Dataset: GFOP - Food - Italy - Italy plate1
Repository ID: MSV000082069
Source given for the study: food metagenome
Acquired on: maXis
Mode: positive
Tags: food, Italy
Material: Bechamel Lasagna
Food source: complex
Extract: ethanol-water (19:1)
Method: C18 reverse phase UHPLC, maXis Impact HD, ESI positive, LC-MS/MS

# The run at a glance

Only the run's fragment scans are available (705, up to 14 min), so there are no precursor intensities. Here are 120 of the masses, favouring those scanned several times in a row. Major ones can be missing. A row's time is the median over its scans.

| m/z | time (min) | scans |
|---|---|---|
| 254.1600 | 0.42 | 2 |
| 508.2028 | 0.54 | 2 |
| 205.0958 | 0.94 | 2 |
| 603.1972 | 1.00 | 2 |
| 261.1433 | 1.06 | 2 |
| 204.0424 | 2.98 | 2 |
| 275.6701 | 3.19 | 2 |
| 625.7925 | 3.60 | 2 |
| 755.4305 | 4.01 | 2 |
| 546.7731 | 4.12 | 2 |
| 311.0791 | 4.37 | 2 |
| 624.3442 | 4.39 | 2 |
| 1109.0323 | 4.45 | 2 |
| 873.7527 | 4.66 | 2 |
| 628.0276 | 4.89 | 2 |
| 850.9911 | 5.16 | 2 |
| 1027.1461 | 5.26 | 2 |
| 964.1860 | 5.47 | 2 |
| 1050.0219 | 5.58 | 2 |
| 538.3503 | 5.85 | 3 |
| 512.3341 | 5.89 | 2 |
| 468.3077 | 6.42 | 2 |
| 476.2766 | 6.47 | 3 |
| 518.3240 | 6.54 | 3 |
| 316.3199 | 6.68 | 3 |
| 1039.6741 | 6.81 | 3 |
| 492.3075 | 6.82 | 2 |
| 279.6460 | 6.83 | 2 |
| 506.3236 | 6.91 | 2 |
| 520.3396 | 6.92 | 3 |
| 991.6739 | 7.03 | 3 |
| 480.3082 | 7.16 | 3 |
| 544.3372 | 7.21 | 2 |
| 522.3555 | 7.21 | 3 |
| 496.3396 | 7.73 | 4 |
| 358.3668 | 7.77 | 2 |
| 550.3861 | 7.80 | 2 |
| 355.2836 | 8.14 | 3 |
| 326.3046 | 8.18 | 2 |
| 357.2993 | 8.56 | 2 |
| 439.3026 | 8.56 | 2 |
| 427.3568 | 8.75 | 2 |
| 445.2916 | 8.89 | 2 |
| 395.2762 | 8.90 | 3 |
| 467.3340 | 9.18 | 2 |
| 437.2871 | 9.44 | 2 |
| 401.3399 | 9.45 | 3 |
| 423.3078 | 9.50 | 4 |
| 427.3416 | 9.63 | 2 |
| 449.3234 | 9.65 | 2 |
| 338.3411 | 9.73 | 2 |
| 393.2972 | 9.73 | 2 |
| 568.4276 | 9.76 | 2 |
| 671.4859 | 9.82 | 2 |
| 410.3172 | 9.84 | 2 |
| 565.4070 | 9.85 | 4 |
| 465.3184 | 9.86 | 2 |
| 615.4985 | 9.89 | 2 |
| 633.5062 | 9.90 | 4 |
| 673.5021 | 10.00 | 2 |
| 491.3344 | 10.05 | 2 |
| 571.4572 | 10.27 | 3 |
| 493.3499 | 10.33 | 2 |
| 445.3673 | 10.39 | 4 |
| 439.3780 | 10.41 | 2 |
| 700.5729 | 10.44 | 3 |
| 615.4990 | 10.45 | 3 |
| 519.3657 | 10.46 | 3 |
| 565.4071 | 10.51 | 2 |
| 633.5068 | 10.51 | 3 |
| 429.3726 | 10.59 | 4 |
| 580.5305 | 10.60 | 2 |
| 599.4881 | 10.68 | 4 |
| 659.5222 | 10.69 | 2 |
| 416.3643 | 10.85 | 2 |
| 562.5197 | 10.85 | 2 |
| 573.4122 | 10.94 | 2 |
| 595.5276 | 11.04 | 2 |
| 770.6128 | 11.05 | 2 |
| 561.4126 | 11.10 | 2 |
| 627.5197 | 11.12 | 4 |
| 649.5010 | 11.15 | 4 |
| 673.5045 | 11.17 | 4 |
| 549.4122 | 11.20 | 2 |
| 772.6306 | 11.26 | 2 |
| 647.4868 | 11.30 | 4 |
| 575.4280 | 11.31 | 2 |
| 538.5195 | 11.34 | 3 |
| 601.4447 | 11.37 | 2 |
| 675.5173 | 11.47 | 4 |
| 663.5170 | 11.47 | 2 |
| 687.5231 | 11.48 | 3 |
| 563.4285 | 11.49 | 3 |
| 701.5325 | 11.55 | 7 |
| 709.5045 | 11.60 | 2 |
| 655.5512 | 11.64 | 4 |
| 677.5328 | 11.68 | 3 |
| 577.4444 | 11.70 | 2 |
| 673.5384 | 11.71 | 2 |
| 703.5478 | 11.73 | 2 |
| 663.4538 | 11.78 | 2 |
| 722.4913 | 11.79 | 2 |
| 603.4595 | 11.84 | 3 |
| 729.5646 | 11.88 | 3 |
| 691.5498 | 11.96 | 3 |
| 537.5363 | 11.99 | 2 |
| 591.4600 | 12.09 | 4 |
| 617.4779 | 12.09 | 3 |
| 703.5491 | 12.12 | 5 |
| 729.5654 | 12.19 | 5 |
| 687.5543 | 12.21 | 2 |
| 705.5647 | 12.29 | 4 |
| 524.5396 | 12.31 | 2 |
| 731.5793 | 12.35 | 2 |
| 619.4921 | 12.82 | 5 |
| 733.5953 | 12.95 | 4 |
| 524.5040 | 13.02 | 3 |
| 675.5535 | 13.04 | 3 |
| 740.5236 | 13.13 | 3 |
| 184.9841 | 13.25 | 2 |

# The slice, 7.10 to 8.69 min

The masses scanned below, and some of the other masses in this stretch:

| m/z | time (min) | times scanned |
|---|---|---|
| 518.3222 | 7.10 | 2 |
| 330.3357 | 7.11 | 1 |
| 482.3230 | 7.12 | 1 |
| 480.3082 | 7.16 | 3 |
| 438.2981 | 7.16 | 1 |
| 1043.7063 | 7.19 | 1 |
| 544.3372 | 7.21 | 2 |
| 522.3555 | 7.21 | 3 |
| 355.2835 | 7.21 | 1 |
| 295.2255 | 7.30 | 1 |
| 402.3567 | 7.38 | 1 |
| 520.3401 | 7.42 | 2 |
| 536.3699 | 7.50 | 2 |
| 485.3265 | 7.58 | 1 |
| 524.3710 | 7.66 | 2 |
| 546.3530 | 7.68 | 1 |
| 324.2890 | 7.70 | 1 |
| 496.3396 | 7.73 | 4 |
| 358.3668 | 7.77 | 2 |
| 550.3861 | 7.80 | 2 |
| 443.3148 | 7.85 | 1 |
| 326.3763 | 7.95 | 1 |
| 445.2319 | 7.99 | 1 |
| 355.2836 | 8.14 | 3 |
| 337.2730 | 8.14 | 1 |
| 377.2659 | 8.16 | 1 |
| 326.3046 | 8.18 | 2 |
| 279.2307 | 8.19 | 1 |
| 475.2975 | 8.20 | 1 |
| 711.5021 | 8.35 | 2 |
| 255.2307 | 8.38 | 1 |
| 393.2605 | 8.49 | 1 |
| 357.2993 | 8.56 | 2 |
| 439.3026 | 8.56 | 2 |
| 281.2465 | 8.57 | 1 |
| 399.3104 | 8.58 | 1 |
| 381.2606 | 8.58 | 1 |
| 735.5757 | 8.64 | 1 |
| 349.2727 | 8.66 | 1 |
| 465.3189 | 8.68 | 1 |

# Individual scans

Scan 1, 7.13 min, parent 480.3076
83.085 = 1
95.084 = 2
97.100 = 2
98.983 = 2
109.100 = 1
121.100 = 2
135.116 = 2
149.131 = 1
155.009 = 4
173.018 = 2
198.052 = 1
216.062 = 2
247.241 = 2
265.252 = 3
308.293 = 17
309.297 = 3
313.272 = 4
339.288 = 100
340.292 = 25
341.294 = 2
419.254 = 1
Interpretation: Lipid: LPE 18:1 (C23H46NO7P, [M+H]+). Double-bond position and branching are not determined.
Fragment ions: 339.288 C21H39O3+ | 308.293 C20H38NO+

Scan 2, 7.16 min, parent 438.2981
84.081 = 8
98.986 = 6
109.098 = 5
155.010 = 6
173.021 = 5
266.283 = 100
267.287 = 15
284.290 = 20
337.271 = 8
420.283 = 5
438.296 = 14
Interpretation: C21H44NO6P, [M+H]+: LPE O-16:1 or an isomer (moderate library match). The chain is known only by its carbons and double bonds. (ether lysophosphatidylethanolamine).
Fragment ions: 438.296 C21H45NO6P+ (precursor) | 420.283 C21H43NO5P+ | 284.290 C18H38NO+ | 266.283 C18H36N+ | 155.010 C3H8O5P+ | 84.081 C5H10N+

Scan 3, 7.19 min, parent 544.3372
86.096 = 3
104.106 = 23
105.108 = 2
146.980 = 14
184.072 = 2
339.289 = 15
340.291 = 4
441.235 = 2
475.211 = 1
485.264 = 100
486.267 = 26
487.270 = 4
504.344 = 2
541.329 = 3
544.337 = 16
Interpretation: Likely formula C26H52NO7P ([M+Na]+, ion C26H52NNaO7P+). Class: Glycerophospholipids.
Fragment ions: 544.337 C26H52NNaO7P+ (precursor) | 485.264 C23H43NaO7P+ | 339.289 C21H39O3+ | 146.980 C2H5NaO4P+ | 104.106 C5H14NO+

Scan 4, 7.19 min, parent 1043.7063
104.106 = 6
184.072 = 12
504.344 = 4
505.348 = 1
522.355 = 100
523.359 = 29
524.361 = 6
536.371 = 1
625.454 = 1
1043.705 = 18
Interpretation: Comes out with scan 3, and the two masses fit one molecule, C26H52NO7P, as [M+Na]+ there and [2M+H]+ here. The ion is then C52H105N2O14P2+.

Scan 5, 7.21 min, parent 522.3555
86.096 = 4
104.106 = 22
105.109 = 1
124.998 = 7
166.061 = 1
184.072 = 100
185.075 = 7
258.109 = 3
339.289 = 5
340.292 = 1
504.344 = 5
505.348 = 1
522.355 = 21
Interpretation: Appears at about the same time as scan 3, and together they fit one molecule, C26H52NO7P, as [M+Na]+ there and [M+H]+ here. Lipid: LPC 18:1 (C26H52NO7P, [M+H]+). The chain is known only by its carbons and double bonds.
Fragment ions: 522.355 C26H53NO7P+ (precursor) | 504.344 C26H51NO6P+ | 339.289 C21H39O3+ | 184.072 C5H15NO4P+ | 124.998 C2H6O4P+ | 104.106 C5H14NO+

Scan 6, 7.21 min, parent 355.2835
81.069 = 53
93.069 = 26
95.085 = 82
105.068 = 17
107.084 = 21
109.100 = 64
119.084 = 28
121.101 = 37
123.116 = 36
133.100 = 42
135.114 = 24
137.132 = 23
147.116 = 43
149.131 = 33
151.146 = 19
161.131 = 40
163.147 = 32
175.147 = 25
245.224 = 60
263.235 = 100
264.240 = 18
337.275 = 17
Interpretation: Likely formula C21H38O4 ([M+H]+, ion C21H39O4+).
Fragment ions: 263.235 C18H31O+ | 245.224 C18H29+ | 175.147 C13H19+ | 163.147 C12H19+ | 161.131 C12H17+ | 151.146 C11H19+ | 149.131 C11H17+ | 147.116 C11H15+ | 137.132 C10H17+ | 133.100 C10H13+ | 123.116 C9H15+ | 121.101 C9H13+ | 119.084 C9H11+ | 109.100 C8H13+ | 107.084 C8H11+ | 105.068 C8H9+ | 95.085 C7H11+ | 93.069 C7H9+ | 81.069 C6H9+

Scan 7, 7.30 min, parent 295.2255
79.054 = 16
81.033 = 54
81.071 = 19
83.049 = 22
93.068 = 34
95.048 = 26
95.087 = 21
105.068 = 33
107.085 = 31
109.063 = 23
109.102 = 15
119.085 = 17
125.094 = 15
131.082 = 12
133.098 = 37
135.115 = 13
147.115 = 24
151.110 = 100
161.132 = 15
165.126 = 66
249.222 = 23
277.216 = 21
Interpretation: Tentatively the lipid FA 18:3;O (C18H30O3, [M+H]+).
Fragment ions: 165.126 C11H17O+ | 161.132 C12H17+ | 151.110 C10H15O+ | 147.115 C11H15+ | 135.115 C10H15+ | 125.094 C8H13O+ | 119.085 C9H11+ | 109.063 C7H9O+ | 107.085 C8H11+ | 105.068 C8H9+ | 95.048 C6H7O+ | 93.068 C7H9+ | 83.049 C5H7O+ | 81.033 C5H5O+ | 79.054 C6H7+

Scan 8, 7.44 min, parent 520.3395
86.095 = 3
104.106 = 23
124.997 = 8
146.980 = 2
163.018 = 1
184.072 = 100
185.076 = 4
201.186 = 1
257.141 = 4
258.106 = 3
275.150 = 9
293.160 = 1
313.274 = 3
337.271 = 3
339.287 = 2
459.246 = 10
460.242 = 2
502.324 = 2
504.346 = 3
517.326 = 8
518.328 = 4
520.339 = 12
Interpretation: Likely formula C26H50NO7P ([M+H]+, ion C26H51NO7P+). Class: Glycerophospholipids.
Fragment ions: 520.339 C26H51NO7P+ (precursor) | 184.072 C5H15NO4P+ | 104.106 C5H14NO+

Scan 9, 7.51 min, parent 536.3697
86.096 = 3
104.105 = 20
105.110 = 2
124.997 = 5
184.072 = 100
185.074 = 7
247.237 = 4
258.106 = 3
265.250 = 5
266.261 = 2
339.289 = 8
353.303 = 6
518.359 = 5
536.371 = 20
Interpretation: LPC 19:1, C27H54NO7P, [M+H]+; lysophosphatidylcholine by its class-specific fragments.
Fragment ions: 536.371 C27H55NO7P+ (precursor) | 518.359 C27H53NO6P+ | 353.303 C22H41O3+ | 265.250 C18H33O+ | 184.072 C5H15NO4P+ | 104.105 C5H14NO+

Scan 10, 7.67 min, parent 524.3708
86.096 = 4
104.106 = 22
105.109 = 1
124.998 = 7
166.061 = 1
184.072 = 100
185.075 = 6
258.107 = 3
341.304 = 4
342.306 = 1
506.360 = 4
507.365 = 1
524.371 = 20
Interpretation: lysophosphatidylcholine; LPC 18:0; C26H54NO7P; [M+H]+. The spectrum gives chain length, not branching or attachment site.
Fragment ions: 524.371 C26H55NO7P+ (precursor) | 506.360 C26H53NO6P+ | 341.304 C21H41O3+ | 184.072 C5H15NO4P+ | 124.998 C2H6O4P+ | 104.106 C5H14NO+

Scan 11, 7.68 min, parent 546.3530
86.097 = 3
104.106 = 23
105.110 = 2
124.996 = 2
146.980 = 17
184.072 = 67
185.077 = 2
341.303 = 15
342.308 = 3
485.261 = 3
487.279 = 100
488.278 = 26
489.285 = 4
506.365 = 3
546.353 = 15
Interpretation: Comes out with scan 10, and together they fit one molecule, C26H54NO7P, as [M+H]+ there and [M+Na]+ here. C26H54NO7P, [M+Na]+: LPC 18:0 or an isomer (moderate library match). The spectrum gives chain length, not branching or attachment site. (lysophosphatidylcholine).
Fragment ions: 546.353 C26H54NNaO7P+ (precursor) | 487.279 C23H45NaO7P+ | 341.303 C21H41O3+ | 146.980 C2H5NaO4P+ | 104.106 C5H14NO+

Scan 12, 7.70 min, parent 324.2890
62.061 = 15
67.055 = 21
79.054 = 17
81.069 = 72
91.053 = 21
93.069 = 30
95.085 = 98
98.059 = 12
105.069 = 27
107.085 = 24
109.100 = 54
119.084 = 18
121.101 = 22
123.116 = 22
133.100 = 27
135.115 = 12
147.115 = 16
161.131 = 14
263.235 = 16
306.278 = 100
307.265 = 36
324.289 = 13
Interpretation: Composition C20H38NO2+; not identified further.
Fragment ions: 324.289 C20H38NO2+ (precursor) | 306.278 C20H36NO+ | 263.235 C18H31O+ | 161.131 C12H17+ | 147.115 C11H15+ | 135.115 C10H15+ | 133.100 C10H13+ | 123.116 C9H15+ | 121.101 C9H13+ | 119.084 C9H11+ | 109.100 C8H13+ | 107.085 C8H11+ | 105.069 C8H9+ | 98.059 C5H8NO+ | 95.085 C7H11+ | 93.069 C7H9+ | 91.053 C7H7+ | 81.069 C6H9+ | 79.054 C6H7+ | 67.055 C5H7+ | 62.061 C2H8NO+

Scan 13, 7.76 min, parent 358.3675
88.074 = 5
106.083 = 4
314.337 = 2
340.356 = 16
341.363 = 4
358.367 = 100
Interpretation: Composition C22H48NO2+; not identified further.
Fragment ions: 358.367 C22H48NO2+ (precursor) | 340.356 C22H46NO+ | 314.337 C20H44NO+

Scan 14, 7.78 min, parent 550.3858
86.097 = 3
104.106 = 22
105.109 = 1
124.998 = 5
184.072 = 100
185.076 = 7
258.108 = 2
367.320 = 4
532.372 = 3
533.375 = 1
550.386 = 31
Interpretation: LPC 20:1, C28H56NO7P, [M+H]+; lysophosphatidylcholine by its class-specific fragments.
Fragment ions: 550.386 C28H57NO7P+ (precursor) | 184.072 C5H15NO4P+ | 104.106 C5H14NO+

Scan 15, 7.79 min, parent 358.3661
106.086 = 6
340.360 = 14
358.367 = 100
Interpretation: Composition C22H48NO2+; not identified further. This scan alone may not settle the call.

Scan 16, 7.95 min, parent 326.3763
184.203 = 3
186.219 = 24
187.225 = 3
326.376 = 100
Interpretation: [M]+ of C22H48N: Didecyl-dimethylammonium, CCCCCCCCCC[N+](C)(C)CCCCCCCCCC, or an isomer much like it. Class: Organonitrogen compounds.
Fragment ions: 326.376 C22H48N+ (precursor) | 186.219 C12H28N+ | 184.203 C12H26N+

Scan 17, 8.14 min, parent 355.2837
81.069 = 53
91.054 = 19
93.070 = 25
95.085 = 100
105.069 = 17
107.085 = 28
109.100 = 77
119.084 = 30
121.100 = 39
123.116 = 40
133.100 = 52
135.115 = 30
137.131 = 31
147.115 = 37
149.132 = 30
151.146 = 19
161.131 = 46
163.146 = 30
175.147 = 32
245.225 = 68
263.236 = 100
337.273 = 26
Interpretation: Likely formula C21H38O4 ([M+H]+, ion C21H39O4+).
Fragment ions: 337.273 C21H37O3+ | 263.236 C18H31O+ | 245.225 C18H29+ | 175.147 C13H19+ | 163.146 C12H19+ | 161.131 C12H17+ | 151.146 C11H19+ | 149.132 C11H17+ | 147.115 C11H15+ | 137.131 C10H17+ | 135.115 C10H15+ | 133.100 C10H13+ | 123.116 C9H15+ | 121.100 C9H13+ | 119.084 C9H11+ | 109.100 C8H13+ | 107.085 C8H11+ | 105.069 C8H9+ | 95.085 C7H11+ | 93.070 C7H9+ | 91.054 C7H7+ | 81.069 C6H9+

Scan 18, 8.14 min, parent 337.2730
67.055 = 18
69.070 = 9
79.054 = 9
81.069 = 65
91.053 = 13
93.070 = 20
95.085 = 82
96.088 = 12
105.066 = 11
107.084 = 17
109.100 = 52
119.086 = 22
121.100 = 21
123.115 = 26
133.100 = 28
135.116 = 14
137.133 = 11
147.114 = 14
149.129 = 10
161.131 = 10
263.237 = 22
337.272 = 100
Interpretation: Elutes with scan 17, and the two masses fit one molecule, C21H38O4, as [M+H]+ there and [M+H-H2O]+ here. Tentatively the lipid MG 18:2 (C21H38O4, [M+H-H2O]+).
Fragment ions: 337.272 C21H37O3+ (precursor) | 263.237 C18H31O+ | 161.131 C12H17+ | 135.116 C10H15+ | 133.100 C10H13+ | 123.115 C9H15+ | 121.100 C9H13+ | 119.086 C9H11+ | 109.100 C8H13+ | 107.084 C8H11+ | 95.085 C7H11+ | 93.070 C7H9+ | 91.053 C7H7+ | 81.069 C6H9+ | 79.054 C6H7+ | 69.070 C5H9+ | 67.055 C5H7+

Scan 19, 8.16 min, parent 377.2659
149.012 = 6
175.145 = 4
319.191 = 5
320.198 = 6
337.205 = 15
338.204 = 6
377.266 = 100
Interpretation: Appears at about the same time as scan 17, and together they fit one molecule, C21H38O4, as [M+H]+ there and [M+Na]+ here. That would make the ion C21H38NaO4+.

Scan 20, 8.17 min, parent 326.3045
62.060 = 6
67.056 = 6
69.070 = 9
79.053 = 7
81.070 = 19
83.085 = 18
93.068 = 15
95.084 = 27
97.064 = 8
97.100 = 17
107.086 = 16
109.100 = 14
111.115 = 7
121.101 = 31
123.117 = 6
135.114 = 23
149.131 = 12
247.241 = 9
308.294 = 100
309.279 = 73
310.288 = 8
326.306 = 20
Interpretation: Tentatively the lipid NAE 18:1 (C20H39NO2, [M+H]+).
Fragment ions: 326.306 C20H40NO2+ (precursor) | 308.294 C20H38NO+ | 247.241 C18H31+ | 149.131 C11H17+ | 121.101 C9H13+ | 109.100 C8H13+ | 107.086 C8H11+ | 97.100 C7H13+ | 97.064 C6H9O+ | 95.084 C7H11+ | 93.068 C7H9+ | 83.085 C6H11+ | 81.070 C6H9+ | 79.053 C6H7+ | 69.070 C5H9+ | 62.060 C2H8NO+

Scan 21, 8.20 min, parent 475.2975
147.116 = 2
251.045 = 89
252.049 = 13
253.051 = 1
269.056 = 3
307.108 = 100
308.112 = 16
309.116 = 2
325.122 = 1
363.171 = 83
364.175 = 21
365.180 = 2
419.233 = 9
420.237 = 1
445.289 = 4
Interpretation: Likely formula C28H43O4P ([M+H]+, ion C28H44O4P+).
Fragment ions: 419.233 C24H36O4P+ | 363.171 C20H28O4P+ | 307.108 C16H20O4P+

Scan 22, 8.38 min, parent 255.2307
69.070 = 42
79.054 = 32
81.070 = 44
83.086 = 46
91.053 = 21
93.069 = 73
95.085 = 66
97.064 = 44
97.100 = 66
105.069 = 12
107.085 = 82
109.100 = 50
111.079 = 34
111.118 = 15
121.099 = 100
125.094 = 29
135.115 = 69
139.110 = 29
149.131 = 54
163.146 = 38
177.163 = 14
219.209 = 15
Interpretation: Composition C16H31O2+; not identified further.
Fragment ions: 219.209 C16H27+ | 177.163 C13H21+ | 139.110 C9H15O+ | 135.115 C10H15+ | 125.094 C8H13O+ | 121.099 C9H13+ | 111.079 C7H11O+ | 109.100 C8H13+ | 107.085 C8H11+ | 105.069 C8H9+ | 97.100 C7H13+ | 97.064 C6H9O+ | 95.085 C7H11+ | 93.069 C7H9+ | 91.053 C7H7+ | 83.086 C6H11+ | 81.070 C6H9+ | 79.054 C6H7+ | 69.070 C5H9+

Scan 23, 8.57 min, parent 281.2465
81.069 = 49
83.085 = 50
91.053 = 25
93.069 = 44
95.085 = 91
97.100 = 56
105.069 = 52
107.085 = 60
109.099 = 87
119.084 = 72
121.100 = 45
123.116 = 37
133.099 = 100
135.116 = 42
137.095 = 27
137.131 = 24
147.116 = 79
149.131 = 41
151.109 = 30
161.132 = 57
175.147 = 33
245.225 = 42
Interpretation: Composition C18H33O2+; not identified further. Class: Fatty Acyls.
Fragment ions: 245.225 C18H29+ | 151.109 C10H15O+ | 149.131 C11H17+ | 147.116 C11H15+ | 137.131 C10H17+ | 137.095 C9H13O+ | 135.116 C10H15+ | 133.099 C10H13+ | 123.116 C9H15+ | 121.100 C9H13+ | 119.084 C9H11+ | 109.099 C8H13+ | 107.085 C8H11+ | 105.069 C8H9+ | 97.100 C7H13+ | 95.085 C7H11+ | 93.069 C7H9+ | 91.053 C7H7+ | 83.085 C6H11+ | 81.069 C6H9+

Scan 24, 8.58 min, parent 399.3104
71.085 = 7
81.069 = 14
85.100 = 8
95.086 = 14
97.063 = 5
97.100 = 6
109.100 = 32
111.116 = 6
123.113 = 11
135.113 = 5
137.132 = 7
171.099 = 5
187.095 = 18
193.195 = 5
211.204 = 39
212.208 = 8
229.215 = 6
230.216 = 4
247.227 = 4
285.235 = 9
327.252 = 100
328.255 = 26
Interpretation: Ion formula probably C23H43O5+.
Fragment ions: 327.252 C19H35O4+ | 229.215 C14H29O2+ | 211.204 C14H27O+ | 193.195 C14H25+ | 187.095 C9H15O4+ | 171.099 C9H15O3+ | 137.132 C10H17+ | 111.116 C8H15+ | 109.100 C8H13+ | 97.100 C7H13+ | 97.063 C6H9O+ | 95.086 C7H11+ | 85.100 C6H13+ | 81.069 C6H9+ | 71.085 C5H11+

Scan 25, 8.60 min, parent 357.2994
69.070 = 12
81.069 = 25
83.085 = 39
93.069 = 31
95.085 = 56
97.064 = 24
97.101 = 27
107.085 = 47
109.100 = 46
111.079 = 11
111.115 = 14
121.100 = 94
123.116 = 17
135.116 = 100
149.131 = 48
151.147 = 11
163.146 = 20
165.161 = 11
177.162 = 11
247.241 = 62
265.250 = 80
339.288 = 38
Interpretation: [M+H]+ of MG 18:1, C21H40O4; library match, given at the level the spectrum supports.
Fragment ions: 339.288 C21H39O3+ | 265.250 C18H33O+ | 247.241 C18H31+ | 177.162 C13H21+ | 165.161 C12H21+ | 163.146 C12H19+ | 151.147 C11H19+ | 149.131 C11H17+ | 135.116 C10H15+ | 123.116 C9H15+ | 121.100 C9H13+ | 111.115 C8H15+ | 111.079 C7H11O+ | 109.100 C8H13+ | 107.085 C8H11+ | 97.101 C7H13+ | 97.064 C6H9O+ | 95.085 C7H11+ | 93.069 C7H9+ | 83.085 C6H11+ | 81.069 C6H9+

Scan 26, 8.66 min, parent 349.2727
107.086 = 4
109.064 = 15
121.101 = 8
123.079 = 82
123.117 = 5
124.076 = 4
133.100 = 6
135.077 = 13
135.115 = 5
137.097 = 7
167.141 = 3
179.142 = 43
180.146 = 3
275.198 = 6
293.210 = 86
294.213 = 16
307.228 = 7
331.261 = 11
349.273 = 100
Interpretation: Composition C22H37O3+; not identified further.
Fragment ions: 349.273 C22H37O3+ (precursor) | 331.261 C22H35O2+ | 293.210 C18H29O3+ | 275.198 C18H27O2+ | 179.142 C12H19O+ | 167.141 C11H19O+ | 135.115 C10H15+ | 133.100 C10H13+ | 123.079 C8H11O+ | 121.101 C9H13+ | 109.064 C7H9O+ | 107.086 C8H11+

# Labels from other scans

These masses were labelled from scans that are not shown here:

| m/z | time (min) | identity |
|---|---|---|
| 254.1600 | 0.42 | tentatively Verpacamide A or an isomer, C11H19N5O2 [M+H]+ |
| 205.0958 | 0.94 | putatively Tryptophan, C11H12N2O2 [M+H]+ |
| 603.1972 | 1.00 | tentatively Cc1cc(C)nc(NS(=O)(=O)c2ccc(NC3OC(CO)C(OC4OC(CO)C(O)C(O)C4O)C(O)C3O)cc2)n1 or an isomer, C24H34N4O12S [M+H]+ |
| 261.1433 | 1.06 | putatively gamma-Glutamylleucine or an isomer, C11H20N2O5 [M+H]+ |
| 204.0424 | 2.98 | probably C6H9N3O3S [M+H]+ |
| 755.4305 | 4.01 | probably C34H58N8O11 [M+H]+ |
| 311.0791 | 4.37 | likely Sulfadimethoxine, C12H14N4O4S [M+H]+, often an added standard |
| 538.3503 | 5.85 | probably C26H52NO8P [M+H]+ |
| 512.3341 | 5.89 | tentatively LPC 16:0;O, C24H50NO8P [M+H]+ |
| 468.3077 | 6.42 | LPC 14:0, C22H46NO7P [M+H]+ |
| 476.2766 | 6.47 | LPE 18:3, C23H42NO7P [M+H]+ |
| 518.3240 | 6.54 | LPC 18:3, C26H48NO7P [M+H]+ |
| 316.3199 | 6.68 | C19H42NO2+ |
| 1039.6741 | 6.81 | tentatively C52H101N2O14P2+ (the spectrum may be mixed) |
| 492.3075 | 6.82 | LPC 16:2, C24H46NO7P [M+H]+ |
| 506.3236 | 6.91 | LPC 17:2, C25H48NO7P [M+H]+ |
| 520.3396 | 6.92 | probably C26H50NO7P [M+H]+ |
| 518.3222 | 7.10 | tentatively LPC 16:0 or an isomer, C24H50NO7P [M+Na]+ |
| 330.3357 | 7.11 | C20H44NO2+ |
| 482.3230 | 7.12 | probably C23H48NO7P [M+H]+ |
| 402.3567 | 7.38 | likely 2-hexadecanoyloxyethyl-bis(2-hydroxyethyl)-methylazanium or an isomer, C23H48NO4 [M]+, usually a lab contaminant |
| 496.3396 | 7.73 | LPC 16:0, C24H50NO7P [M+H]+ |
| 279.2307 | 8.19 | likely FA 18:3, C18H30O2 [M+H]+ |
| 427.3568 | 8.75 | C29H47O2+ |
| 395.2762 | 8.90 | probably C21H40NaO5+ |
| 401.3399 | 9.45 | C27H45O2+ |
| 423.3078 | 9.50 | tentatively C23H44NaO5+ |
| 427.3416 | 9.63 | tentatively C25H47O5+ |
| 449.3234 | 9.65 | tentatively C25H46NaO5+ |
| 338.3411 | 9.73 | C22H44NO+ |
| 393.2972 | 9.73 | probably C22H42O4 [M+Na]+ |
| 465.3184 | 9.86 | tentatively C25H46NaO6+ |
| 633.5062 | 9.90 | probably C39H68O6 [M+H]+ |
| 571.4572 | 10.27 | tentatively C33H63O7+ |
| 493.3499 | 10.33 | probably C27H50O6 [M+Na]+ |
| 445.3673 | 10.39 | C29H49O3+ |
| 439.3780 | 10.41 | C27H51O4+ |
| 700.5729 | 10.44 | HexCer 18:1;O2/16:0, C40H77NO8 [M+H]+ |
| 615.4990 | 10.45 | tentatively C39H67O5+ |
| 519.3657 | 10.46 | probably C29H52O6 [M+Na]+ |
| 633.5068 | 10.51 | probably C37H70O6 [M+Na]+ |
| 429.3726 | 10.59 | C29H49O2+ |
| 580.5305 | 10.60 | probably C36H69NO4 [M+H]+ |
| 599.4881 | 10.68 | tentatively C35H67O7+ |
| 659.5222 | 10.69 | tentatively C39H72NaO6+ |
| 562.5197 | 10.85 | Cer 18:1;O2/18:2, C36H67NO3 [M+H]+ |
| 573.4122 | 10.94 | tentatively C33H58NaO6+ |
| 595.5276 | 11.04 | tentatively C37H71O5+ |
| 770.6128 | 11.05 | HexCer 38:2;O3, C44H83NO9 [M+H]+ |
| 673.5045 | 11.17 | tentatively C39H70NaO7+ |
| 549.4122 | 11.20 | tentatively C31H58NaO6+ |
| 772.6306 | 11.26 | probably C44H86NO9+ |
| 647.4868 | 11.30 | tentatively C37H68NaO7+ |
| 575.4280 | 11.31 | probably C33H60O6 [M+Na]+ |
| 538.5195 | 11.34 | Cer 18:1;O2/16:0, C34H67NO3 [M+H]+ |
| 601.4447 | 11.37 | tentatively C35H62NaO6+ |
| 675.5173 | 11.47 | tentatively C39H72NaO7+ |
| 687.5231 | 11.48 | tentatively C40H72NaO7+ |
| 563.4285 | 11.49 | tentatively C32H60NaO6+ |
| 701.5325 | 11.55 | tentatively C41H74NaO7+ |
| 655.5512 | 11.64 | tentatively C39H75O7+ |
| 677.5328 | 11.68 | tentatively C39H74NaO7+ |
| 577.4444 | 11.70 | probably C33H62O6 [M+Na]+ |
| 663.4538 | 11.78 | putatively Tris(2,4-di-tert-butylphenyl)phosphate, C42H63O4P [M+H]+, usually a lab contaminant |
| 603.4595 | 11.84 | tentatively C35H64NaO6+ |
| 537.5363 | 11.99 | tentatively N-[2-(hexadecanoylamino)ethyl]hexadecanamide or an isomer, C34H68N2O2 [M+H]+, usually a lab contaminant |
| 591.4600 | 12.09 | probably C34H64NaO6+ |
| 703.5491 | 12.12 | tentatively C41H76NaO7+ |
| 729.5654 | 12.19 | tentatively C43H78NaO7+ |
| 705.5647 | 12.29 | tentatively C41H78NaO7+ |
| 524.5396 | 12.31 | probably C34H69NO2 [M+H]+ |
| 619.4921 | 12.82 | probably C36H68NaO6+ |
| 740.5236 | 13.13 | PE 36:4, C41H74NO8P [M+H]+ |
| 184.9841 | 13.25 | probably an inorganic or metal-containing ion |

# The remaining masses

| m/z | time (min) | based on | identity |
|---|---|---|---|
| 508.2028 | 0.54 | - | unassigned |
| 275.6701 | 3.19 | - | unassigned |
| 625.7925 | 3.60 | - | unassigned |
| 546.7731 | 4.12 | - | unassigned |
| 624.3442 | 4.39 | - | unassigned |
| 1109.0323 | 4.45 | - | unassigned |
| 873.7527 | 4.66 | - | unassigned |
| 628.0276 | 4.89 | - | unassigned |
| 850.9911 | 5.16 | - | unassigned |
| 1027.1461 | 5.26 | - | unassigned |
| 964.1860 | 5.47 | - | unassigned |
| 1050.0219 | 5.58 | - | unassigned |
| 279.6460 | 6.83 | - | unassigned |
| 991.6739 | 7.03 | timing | probably [2M+H]+ of the molecule that gives 518.3222 (tentatively LPC 16:0 or an isomer) |
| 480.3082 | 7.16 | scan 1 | LPE 18:1, C23H46NO7P [M+H]+ |
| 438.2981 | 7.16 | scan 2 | tentatively LPE O-16:1 or an isomer, C21H44NO6P [M+H]+ |
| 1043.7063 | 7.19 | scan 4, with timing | probably [2M+H]+ of the molecule that gives 522.3555 (LPC 18:1) |
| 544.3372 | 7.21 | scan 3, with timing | probably [M+Na]+ of the molecule that gives 522.3555 (LPC 18:1) |
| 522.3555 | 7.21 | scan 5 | LPC 18:1, C26H52NO7P [M+H]+ |
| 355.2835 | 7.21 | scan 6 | probably C21H38O4 [M+H]+ |
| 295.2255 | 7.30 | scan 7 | tentatively FA 18:3;O, C18H30O3 [M+H]+ |
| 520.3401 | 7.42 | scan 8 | probably C26H50NO7P [M+H]+ |
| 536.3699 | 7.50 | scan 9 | LPC 19:1, C27H54NO7P [M+H]+ |
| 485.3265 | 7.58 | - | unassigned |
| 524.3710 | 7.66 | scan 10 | LPC 18:0, C26H54NO7P [M+H]+ |
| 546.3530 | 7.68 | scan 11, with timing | probably [M+Na]+ of the molecule that gives 524.3710 (LPC 18:0) |
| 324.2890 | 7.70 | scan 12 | C20H38NO2+ |
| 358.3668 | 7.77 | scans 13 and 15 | C22H48NO2+ |
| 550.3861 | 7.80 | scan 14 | LPC 20:1, C28H56NO7P [M+H]+ |
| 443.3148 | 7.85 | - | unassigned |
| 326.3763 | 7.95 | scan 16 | Didecyl-dimethylammonium or an isomer, C22H48N [M]+, usually a lab contaminant |
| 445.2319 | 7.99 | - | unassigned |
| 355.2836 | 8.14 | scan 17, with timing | probably [M+H]+ of the molecule that gives 337.2730 (tentatively MG 18:2) |
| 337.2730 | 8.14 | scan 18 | tentatively MG 18:2, C21H38O4 [M+H-H2O]+ |
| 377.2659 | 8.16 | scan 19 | probably C21H38NaO4+ |
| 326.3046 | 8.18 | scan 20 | tentatively NAE 18:1, C20H39NO2 [M+H]+ |
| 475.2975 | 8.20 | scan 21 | probably C28H43O4P [M+H]+ |
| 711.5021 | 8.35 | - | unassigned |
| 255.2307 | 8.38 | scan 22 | C16H31O2+ |
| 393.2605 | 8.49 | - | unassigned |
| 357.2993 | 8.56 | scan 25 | putatively MG 18:1, C21H40O4 [M+H]+ |
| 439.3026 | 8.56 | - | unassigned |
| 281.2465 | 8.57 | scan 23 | C18H33O2+ |
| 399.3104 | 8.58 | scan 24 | tentatively C23H43O5+ |
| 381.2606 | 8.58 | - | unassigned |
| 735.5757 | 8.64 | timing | probably [2M+Na]+ of the molecule that gives 357.2993 (putatively MG 18:1) |
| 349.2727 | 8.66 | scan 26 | C22H37O3+ |
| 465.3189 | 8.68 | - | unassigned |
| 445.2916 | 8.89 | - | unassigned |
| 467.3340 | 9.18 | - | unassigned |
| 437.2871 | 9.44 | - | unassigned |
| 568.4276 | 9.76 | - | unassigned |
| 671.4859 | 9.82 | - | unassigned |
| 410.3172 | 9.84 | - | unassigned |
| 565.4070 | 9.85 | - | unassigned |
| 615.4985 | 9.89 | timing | probably [M+H-H2O]+ of the molecule that gives 633.5062 (C39H68O6) |
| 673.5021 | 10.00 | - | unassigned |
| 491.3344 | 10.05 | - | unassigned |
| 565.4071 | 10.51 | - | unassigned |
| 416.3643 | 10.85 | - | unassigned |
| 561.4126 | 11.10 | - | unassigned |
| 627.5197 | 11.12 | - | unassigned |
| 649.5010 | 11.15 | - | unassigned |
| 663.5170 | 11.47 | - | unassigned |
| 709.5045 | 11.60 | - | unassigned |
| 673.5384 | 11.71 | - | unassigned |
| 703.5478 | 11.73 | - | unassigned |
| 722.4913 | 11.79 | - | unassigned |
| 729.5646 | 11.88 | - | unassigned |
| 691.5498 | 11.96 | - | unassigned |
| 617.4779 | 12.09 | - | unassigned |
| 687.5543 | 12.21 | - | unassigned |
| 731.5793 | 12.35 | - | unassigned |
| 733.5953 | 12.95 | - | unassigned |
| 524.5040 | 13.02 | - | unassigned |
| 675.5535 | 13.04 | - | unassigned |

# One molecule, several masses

- At 7.10 min, 2 masses probably come from one molecule, tentatively LPC 16:0 or an isomer (C24H50NO7P): 518.3222 [M+Na]+ and 991.6739 [2M+H]+.
- At 7.21 min, 3 masses probably come from one molecule, LPC 18:1 (C26H52NO7P): 522.3555 [M+H]+, 544.3372 [M+Na]+ and 1043.7063 [2M+H]+.
- At 7.66 min, 2 masses probably come from one molecule, LPC 18:0 (C26H54NO7P): 524.3710 [M+H]+ and 546.3530 [M+Na]+.
- At 8.14 min, 2 masses probably come from one molecule, tentatively MG 18:2 (C21H38O4): 337.2730 [M+H-H2O]+ and 355.2836 [M+H]+.
- At 8.56 min, 2 masses probably come from one molecule, putatively MG 18:1 (C21H40O4): 357.2993 [M+H]+ and 735.5757 [2M+Na]+.
- At 9.90 min, 2 masses probably come from one molecule, C39H68O6: 633.5062 [M+H]+ and 615.4985 [M+H-H2O]+.